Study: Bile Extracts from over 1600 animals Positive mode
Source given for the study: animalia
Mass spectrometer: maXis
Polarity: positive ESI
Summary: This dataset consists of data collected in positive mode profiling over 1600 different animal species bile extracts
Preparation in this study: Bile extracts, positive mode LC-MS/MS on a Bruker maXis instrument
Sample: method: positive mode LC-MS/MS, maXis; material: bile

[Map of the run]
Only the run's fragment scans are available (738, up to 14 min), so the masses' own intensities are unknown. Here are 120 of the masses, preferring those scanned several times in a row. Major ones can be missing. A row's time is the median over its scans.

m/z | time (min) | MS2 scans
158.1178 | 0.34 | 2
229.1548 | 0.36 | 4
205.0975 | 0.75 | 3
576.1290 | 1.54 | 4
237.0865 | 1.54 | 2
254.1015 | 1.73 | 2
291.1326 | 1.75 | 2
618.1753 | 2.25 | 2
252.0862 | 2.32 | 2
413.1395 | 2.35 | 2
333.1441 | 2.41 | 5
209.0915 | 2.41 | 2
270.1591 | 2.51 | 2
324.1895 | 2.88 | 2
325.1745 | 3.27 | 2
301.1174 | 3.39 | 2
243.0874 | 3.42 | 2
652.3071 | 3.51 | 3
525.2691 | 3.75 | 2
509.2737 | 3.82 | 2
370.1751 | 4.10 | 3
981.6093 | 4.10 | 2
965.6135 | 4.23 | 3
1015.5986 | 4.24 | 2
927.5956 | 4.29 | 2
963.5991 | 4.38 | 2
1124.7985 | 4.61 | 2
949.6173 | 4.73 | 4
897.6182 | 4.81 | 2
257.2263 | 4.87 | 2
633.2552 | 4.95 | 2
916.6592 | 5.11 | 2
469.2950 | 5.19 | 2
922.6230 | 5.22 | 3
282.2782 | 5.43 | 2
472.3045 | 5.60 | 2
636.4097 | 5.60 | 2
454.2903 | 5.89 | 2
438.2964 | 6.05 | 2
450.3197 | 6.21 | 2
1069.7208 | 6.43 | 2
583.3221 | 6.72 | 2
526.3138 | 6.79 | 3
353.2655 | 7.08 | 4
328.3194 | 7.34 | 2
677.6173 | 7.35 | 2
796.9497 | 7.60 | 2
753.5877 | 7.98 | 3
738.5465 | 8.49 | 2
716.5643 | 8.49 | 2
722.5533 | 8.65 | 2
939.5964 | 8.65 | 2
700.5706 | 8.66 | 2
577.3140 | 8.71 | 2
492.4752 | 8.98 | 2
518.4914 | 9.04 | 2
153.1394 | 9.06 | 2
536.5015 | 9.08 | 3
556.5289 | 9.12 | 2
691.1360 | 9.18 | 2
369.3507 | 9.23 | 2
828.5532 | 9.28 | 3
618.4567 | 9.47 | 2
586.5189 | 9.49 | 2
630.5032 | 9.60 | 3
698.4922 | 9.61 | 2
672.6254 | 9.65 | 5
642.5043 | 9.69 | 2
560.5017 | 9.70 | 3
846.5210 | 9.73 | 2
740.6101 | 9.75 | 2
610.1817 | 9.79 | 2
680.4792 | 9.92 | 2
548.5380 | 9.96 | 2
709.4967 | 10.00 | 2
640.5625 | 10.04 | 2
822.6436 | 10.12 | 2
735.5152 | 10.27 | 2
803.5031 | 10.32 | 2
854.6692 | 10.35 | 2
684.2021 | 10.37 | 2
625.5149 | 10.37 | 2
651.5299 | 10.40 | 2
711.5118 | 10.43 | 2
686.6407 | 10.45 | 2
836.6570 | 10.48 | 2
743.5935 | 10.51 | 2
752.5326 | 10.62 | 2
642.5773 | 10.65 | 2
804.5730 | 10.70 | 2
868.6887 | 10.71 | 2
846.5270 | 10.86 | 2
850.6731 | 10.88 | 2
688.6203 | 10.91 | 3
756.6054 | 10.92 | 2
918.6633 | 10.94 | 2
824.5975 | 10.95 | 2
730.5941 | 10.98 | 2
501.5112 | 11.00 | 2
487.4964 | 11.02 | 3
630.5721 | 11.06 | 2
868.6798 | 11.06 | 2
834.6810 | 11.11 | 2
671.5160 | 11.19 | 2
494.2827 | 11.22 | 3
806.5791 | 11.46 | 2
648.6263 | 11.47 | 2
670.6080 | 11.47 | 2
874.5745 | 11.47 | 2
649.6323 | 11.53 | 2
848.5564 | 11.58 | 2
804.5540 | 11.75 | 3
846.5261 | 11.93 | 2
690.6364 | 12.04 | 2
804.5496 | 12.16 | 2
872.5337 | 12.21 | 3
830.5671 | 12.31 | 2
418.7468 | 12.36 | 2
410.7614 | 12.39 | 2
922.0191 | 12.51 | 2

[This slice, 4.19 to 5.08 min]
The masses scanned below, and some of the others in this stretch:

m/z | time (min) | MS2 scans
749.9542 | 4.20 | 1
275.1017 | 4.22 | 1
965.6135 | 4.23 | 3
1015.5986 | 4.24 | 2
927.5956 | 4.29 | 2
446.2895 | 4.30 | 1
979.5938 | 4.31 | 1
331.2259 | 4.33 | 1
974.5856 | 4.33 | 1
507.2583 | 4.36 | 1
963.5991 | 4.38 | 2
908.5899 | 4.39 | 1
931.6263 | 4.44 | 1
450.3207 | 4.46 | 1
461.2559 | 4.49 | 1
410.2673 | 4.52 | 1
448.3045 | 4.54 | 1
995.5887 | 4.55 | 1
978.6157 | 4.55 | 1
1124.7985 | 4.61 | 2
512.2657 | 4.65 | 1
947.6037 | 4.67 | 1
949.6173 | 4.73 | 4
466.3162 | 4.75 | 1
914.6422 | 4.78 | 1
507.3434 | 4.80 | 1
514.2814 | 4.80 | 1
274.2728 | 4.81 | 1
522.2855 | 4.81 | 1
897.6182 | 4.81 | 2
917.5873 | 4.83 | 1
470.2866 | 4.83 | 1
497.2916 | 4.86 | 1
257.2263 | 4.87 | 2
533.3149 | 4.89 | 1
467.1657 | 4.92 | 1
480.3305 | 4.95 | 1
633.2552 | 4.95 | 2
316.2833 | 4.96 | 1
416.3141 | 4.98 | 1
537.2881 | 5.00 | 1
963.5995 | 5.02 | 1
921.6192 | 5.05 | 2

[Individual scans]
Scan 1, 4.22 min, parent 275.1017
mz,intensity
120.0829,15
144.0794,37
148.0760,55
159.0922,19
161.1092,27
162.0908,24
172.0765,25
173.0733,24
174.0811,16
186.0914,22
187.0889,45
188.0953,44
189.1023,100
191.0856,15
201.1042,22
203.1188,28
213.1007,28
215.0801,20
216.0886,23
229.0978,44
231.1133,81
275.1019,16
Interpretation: Ion C14H15N2O4+, likely [M+H]+ of C14H14N2O4; structure open.
Assigned peaks:
  144.0794: C10H10N+
  148.0760: C9H10NO+
  159.0922: C10H11N2+
  162.0908: C10H12NO+
  172.0765: C11H10NO+
  186.0914: C12H12NO+ loss of C2H3NO3
  189.1023: C11H13N2O+ loss of C3H2O3
  203.1188: C12H15N2O+ loss of C2O3
  213.1007: C13H13N2O+ loss of CH2O3
  215.0801: C12H11N2O2+ loss of C2H4O2
  229.0978: C13H13N2O2+ loss of CH2O2
  231.1133: C13H15N2O2+ loss of CO2
  275.1019: C14H15N2O4+ (precursor)

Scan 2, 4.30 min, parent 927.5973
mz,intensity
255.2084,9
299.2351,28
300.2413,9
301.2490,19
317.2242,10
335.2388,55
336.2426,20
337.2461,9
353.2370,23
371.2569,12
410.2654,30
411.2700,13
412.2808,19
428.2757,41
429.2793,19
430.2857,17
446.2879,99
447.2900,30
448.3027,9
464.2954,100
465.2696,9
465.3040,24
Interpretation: Tentative composition C52H83N2O12+.
Assigned peaks:
  299.2351: C21H31O+
  301.2490: C16H33N2O3+
  335.2388: C24H31O+
  371.2569: C24H35O3+
  446.2879: C26H40NO5+
  464.2954: C33H38NO+
  465.2696: C22H41O10+
  465.3040: C23H45O9+

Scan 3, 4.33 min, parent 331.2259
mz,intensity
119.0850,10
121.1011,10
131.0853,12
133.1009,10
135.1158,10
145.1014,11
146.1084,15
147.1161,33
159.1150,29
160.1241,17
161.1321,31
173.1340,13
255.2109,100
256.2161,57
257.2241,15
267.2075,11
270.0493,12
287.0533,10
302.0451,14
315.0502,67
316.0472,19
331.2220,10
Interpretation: The ion is C21H31O3+.
Assigned peaks:
  119.0850: C9H11+
  121.1011: C9H13+
  131.0853: C10H11+
  133.1009: C10H13+
  135.1158: C10H15+
  145.1014: C11H13+
  147.1161: C11H15+
  161.1321: C12H17+
  255.2109: C19H27+ loss of C2H4O3
  257.2241: C19H29+ loss of C2H2O3

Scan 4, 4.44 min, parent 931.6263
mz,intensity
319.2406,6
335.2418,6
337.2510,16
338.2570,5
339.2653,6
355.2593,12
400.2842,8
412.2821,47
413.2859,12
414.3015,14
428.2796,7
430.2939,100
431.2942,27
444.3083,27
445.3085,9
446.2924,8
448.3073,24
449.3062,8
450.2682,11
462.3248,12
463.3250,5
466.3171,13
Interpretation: The ion is C52H87N2O12+. Class: Steroids and steroid derivatives.
Assigned peaks:
  319.2406: C24H31+
  335.2418: C17H35O6+
  337.2510: C24H33O+
  355.2593: C19H35N2O4+
  400.2842: C25H38NO3+
  412.2821: C26H38NO3+
  414.3015: C26H40NO3+
  428.2796: C26H38NO4+
  430.2939: C26H40NO4+
  431.2942: C30H39O2+
  444.3083: C27H42NO4+
  448.3073: C26H42NO5+
  449.3062: C30H41O3+
  450.2682: C21H40NO9+
  463.3250: C24H47O8+
  466.3171: C26H44NO6+

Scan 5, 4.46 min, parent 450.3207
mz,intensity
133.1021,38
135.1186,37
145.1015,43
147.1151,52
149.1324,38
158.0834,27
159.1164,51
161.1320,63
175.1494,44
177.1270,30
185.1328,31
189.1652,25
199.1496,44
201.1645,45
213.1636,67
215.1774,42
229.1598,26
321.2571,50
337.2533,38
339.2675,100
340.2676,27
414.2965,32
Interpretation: C26H43NO5, [M+H]+: Glycoursodeoxycholic acid or an isomer (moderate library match). CC(CCC(=O)NCC(=O)O)C1CCC2C3C(O)CC4CC(O)CCC4(C)C3CCC12C The spectrum does not separate it from glycodeoxycholic acid (CC(CCC(=O)NCC(=O)O)C1CCC2C3CCC4CC(O)CCC4(C)C3CC(O)C12C). Belongs to Lipids and lipid-like molecules / Steroids and steroid derivatives.
Assigned peaks:
  133.1021: C10H13+
  145.1015: C11H13+
  149.1324: C11H17+
  159.1164: C12H15+
  161.1320: C12H17+
  177.1270: C12H17O+
  185.1328: C14H17+
  201.1645: C15H21+
  213.1636: C16H21+
  215.1774: C16H23+
  229.1598: C16H21O+
  321.2571: C24H33+
  339.2675: C24H35O+
  414.2965: C26H40NO3+ loss of 2 H2O

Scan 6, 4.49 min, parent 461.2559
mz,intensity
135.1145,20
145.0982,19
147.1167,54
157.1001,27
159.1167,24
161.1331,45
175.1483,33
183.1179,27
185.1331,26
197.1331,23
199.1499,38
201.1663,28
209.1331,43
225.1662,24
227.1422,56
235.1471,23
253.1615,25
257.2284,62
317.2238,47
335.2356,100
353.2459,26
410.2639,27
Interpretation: Fragments with one fitting formula: 161.1331 C12H17+, 159.1167 C12H15+, 147.1167 C11H15+. Formula: undetermined. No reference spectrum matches.

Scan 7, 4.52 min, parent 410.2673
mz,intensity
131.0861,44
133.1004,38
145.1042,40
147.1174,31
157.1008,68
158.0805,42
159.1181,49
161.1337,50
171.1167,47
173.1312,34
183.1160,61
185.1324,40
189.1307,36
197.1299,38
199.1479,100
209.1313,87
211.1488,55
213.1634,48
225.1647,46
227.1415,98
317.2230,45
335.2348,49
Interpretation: The ion is C26H36NO3+. May be an in-source fragment.
Assigned peaks:
  131.0861: C10H11+
  133.1004: C10H13+
  147.1174: C11H15+
  157.1008: C12H13+
  158.0805: C7H12NO3+
  171.1167: C13H15+
  173.1312: C13H17+
  183.1160: C14H15+
  185.1324: C14H17+
  199.1479: C15H19+
  209.1313: C16H17+
  211.1488: C16H19+
  213.1634: C16H21+
  225.1647: C17H21+
  227.1415: C16H19O+
  335.2348: C24H31O+ loss of C2H5NO2

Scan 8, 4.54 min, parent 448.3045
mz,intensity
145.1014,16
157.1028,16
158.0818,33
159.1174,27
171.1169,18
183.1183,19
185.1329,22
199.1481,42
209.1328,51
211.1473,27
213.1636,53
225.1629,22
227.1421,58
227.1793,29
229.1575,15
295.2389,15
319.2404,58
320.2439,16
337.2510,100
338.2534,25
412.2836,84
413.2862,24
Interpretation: The ion is C26H42NO5+. Class: Steroids and steroid derivatives.
Assigned peaks:
  145.1014: C11H13+
  158.0818: C7H12NO3+
  159.1174: C12H15+
  171.1169: C13H15+
  185.1329: C14H17+
  199.1481: C15H19+
  209.1328: C16H17+
  211.1473: C16H19+
  213.1636: C16H21+
  225.1629: C17H21+
  227.1421: C16H19O+
  227.1793: C17H23+
  229.1575: C16H21O+
  319.2404: C24H31+
  337.2510: C24H33O+
  412.2836: C26H38NO3+ loss of 2 H2O

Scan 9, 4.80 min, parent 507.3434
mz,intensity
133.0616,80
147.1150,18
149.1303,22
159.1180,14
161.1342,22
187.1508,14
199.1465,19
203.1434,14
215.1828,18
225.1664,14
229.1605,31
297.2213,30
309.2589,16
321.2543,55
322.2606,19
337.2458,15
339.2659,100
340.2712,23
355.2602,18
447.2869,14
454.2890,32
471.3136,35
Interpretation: Formula C28H46N2O6, ion [M+H]+. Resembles Asn-DCA (CC(CCC(=O)NC(CC(N)=O)C(=O)O)C1CCC2C3CCC4CC(O)CCC4(C)C3CC(O)C12C) but not peak for peak; possibly an isomer. Alternative with the same formula: Asn-HDCA (CC(CCC(=O)NC(CC(N)=O)C(=O)O)C1CCC2C3CC(O)C4CC(O)CCC4(C)C3CCC12C).
Assigned peaks:
  133.0616: C4H9N2O3+
  199.1465: C15H19+
  203.1434: C14H19O+
  297.2213: C21H29O+
  321.2543: C19H33N2O2+

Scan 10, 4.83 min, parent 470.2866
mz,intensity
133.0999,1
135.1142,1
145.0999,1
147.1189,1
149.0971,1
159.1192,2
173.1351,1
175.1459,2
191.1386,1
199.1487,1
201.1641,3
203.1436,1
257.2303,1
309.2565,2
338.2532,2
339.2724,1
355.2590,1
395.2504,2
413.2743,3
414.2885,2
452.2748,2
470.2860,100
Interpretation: Tentative composition C26H41NNaO5+. This scan alone may not settle the call.
Assigned peaks:
  133.0999: C10H13+
  145.0999: C11H13+
  149.0971: C10H13O+
  199.1487: C15H19+
  201.1641: C15H21+
  203.1436: C14H19O+
  355.2590: C22H36NaO2+
  452.2748: C26H39NNaO4+ loss of H2O
  470.2860: C26H41NNaO5+ (precursor)

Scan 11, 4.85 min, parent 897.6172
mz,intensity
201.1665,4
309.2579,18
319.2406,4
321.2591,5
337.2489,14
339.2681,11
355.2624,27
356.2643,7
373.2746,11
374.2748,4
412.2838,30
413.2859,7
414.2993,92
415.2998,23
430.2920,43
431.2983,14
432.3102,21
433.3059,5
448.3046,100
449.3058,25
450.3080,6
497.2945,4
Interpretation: Tentative composition C52H85N2O10+. Another ion of the same compound would help confirm this.
Assigned peaks:
  309.2579: C23H33+
  319.2406: C24H31+
  321.2591: C24H33+
  337.2489: C19H33N2O3+
  339.2681: C24H35O+
  355.2624: C24H35O2+
  373.2746: C24H37O3+
  412.2838: C26H38NO3+
  414.2993: C26H40NO3+
  432.3102: C26H42NO4+
  448.3046: C26H42NO5+

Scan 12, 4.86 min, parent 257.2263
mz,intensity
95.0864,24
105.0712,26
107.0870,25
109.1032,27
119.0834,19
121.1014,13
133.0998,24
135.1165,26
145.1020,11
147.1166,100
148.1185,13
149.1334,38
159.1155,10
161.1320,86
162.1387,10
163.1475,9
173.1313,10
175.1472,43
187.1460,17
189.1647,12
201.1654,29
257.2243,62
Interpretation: The ion is C19H29+.
Assigned peaks:
  95.0864: C7H11+
  121.1014: C9H13+
  133.0998: C10H13+
  135.1165: C10H15+
  145.1020: C11H13+
  147.1166: C11H15+
  149.1334: C11H17+
  159.1155: C12H15+ loss of C7H14
  161.1320: C12H17+ loss of C7H12
  163.1475: C12H19+ loss of C7H10
  173.1313: C13H17+ loss of C6H12
  175.1472: C13H19+ loss of C6H10
  189.1647: C14H21+ loss of C5H8
  257.2243: C19H29+ (precursor)
Chance of each structure:
  Androstane-3,17-diol, CC12CCC3C(CCC4CC(O)CCC43C)C1CCC2O as [M+H-2H2O]+ (0.16)
  CC12CCCC1C1CC=C3CC(O)CCC3(C)C1CC2 as [M+H-H2O]+ (0.09)
  CC12CCCC=C1CCC1C2CCC2(C)C(O)CCC12 as [M+H-H2O]+ (0.09)
  something else (0.66)

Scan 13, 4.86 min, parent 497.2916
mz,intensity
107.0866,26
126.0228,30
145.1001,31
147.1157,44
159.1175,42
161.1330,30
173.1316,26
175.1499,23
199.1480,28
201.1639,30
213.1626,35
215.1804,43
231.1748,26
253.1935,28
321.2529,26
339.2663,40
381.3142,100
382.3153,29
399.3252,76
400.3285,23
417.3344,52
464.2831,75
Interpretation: The ion is C27H45O6S+. Class: Steroids and steroid derivatives.
Assigned peaks:
  107.0866: C8H11+
  145.1001: C11H13+
  147.1157: C11H15+
  159.1175: C12H15+
  161.1330: C12H17+
  173.1316: C13H17+
  175.1499: C10H23S+
  199.1480: C15H19+
  201.1639: C15H21+
  213.1626: C16H21+
  215.1804: C16H23+
  231.1748: C16H23O+
  253.1935: C19H25+
  339.2663: C24H35O+
  399.3252: C27H43O2+ loss of H2O4S
  417.3344: C27H45O3+ loss of SO3

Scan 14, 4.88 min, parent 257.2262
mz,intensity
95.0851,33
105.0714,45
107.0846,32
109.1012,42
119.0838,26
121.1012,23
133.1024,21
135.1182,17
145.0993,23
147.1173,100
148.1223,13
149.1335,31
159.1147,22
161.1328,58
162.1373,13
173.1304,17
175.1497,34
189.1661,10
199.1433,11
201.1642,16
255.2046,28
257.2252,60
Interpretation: Tentative composition C19H29+. May be an in-source fragment.
Assigned peaks:
  95.0851: C7H11+
  107.0846: C8H11+
  109.1012: C8H13+
  121.1012: C9H13+
  147.1173: C11H15+
  149.1335: C11H17+
  161.1328: C12H17+ loss of C7H12
  201.1642: C15H21+ loss of C4H8
  257.2252: C19H29+ (precursor)

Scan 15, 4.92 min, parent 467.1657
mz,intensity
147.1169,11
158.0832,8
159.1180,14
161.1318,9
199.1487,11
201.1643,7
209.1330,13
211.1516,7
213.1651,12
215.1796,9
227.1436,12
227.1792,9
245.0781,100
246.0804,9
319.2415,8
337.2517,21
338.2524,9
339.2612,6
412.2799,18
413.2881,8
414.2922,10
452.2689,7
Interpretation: Tentative composition C24H28NaO8+.
Assigned peaks:
  147.1169: C11H15+
  161.1318: C12H17+
  199.1487: C15H19+
  201.1643: C15H21+
  209.1330: C16H17+
  213.1651: C16H21+
  215.1796: C16H23+
  227.1436: C16H19O+
  227.1792: C17H23+
  245.0781: C12H14NaO4+

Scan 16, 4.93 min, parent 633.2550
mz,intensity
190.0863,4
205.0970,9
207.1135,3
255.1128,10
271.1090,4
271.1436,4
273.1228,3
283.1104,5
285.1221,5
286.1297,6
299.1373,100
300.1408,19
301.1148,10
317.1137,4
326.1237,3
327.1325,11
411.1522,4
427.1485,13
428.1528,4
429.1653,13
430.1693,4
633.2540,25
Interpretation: Tentative composition C33H37N4O9+.
Assigned peaks:
  190.0863: C11H12NO2+
  205.0970: C11H13N2O2+
  255.1128: C15H15N2O2+
  271.1090: C15H15N2O3+
  283.1104: C21H15O+
  285.1221: C16H17N2O3+
  286.1297: C13H20NO6+
  299.1373: C17H19N2O3+
  301.1148: C11H17N4O6+
  317.1137: C16H17N2O5+
  327.1325: C18H19N2O4+
  429.1653: C22H25N2O7+
  633.2540: C33H37N4O9+ (precursor)

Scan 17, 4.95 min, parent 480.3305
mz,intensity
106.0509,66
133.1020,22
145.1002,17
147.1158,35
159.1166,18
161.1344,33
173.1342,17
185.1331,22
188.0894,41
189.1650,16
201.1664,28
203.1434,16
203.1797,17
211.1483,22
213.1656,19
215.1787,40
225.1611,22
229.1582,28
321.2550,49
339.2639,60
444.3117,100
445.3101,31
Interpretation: Ion C27H46NO6+, likely [M+H]+ of C27H45NO6; structure open. Class: Steroids and steroid derivatives.
Assigned peaks:
  106.0509: C3H8NO3+
  133.1020: C10H13+
  145.1002: C11H13+
  147.1158: C11H15+
  159.1166: C12H15+
  185.1331: C14H17+
  189.1650: C14H21+
  203.1434: C14H19O+
  203.1797: C15H23+
  211.1483: C16H19+
  215.1787: C16H23+
  229.1582: C16H21O+
  321.2550: C24H33+
  444.3117: C27H42NO4+ loss of 2 H2O

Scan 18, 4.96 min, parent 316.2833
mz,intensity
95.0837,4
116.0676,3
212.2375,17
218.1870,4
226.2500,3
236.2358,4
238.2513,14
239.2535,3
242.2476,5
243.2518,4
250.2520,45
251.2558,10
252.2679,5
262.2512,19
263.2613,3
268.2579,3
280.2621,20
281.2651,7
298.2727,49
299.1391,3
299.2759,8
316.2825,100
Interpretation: Ion C18H38NO3+, likely [M+H]+ of C18H37NO3; structure open.
Assigned peaks:
  212.2375: C14H30N+
  236.2358: C16H30N+
  238.2513: C16H32N+ loss of C2H6O3
  242.2476: C15H32NO+ loss of C3H6O2
  250.2520: C17H32N+
  252.2679: C17H34N+ loss of CH2O2 + H2O
  262.2512: C18H32N+ loss of 3 H2O
  280.2621: C18H34NO+ loss of 2 H2O
  298.2727: C18H36NO2+ loss of H2O
  316.2825: C18H38NO3+ (precursor)
Chance of each structure for C18H37NO3 [M+H]+:
  2-(hydroxymethyl)-5-tridecylpyrrolidine-3,4-diol, CCCCCCCCCCCCCC1NC(CO)C(O)C1O (0.30)
  2-tridecylpiperidine-3,4,5-triol, CCCCCCCCCCCCCC1NCC(O)C(O)C1O (0.17)
  something else (0.53)

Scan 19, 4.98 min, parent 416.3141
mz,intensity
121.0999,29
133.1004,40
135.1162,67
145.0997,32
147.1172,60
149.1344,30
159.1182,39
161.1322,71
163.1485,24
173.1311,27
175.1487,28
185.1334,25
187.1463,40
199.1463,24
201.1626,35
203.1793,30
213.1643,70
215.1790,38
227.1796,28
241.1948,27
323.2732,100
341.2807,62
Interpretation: The ion is C26H42NO3+. Class: Steroids and steroid derivatives.
Assigned peaks:
  121.0999: C9H13+
  133.1004: C10H13+
  135.1162: C10H15+
  145.0997: C11H13+
  147.1172: C11H15+
  161.1322: C12H17+
  163.1485: C12H19+
  173.1311: C13H17+
  175.1487: C13H19+
  185.1334: C14H17+
  187.1463: C14H19+
  199.1463: C15H19+
  201.1626: C15H21+
  203.1793: C15H23+
  213.1643: C16H21+
  215.1790: C16H23+
  227.1796: C17H23+
  241.1948: C18H25+
  323.2732: C24H35+ loss of C2H7NO3
  341.2807: C24H37O+ loss of C2H5NO2

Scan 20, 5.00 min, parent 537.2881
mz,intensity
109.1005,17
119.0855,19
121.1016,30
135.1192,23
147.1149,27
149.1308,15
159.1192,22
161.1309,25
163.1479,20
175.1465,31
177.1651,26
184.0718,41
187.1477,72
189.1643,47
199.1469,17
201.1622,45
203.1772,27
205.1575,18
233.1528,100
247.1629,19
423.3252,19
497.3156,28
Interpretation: Fragments with one fitting formula: 163.1479 C12H19+, 121.1016 C9H13+, 119.0855 C9H11+. Formula: undetermined. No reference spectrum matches.

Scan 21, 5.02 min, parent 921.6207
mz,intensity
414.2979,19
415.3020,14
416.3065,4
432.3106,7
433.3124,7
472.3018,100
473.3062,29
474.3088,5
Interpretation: The ion is C52H86N2NaO10+. Class: Steroids and steroid derivatives.

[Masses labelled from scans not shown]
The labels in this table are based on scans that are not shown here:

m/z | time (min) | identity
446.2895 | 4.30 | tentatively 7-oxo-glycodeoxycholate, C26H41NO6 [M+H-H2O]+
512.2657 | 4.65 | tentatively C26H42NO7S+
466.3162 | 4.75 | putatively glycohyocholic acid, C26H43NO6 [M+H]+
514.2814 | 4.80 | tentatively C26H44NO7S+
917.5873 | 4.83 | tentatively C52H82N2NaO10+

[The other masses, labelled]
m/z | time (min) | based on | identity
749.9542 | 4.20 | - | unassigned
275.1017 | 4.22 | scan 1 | probably C14H14N2O4 [M+H]+
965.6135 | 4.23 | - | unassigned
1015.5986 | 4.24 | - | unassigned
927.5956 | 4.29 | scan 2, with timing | probably [2M+H]+ of the molecule that gives 446.2895 (tentatively 7-oxo-glycodeoxycholate)
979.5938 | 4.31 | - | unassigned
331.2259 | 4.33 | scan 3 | C21H31O3+
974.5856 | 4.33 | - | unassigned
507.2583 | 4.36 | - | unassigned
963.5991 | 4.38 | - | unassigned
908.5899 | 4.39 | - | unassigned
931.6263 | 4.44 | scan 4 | C52H87N2O12+
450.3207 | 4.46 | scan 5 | tentatively Glycoursodeoxycholic acid or an isomer, C26H43NO5 [M+H]+
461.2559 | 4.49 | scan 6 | unassigned
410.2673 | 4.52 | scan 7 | probably C26H36NO3+
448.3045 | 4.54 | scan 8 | C26H42NO5+
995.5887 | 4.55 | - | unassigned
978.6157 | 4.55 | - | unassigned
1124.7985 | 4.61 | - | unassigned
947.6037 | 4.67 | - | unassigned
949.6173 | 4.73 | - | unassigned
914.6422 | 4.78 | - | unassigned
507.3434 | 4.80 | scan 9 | tentatively Asn-DCA or an isomer, C28H46N2O6 [M+H]+
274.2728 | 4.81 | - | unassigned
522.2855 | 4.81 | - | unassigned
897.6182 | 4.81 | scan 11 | tentatively C52H85N2O10+
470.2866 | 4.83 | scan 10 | tentatively C26H41NNaO5+
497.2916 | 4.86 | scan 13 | C27H45O6S+
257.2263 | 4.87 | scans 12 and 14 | C19H29+
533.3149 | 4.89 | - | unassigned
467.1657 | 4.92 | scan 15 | tentatively C24H28NaO8+
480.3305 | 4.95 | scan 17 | probably C27H45NO6 [M+H]+
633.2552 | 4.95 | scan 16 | tentatively C33H37N4O9+
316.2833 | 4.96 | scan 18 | probably C18H37NO3 [M+H]+
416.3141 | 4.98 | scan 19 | C26H42NO3+
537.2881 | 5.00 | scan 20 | unassigned
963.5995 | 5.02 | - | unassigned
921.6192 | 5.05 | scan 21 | C52H86N2NaO10+

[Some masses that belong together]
- At 4.30 min, 2 masses probably come from one molecule, tentatively 7-oxo-glycodeoxycholate (C26H41NO6): 446.2895 [M+H-H2O]+ and 927.5956 [2M+H]+.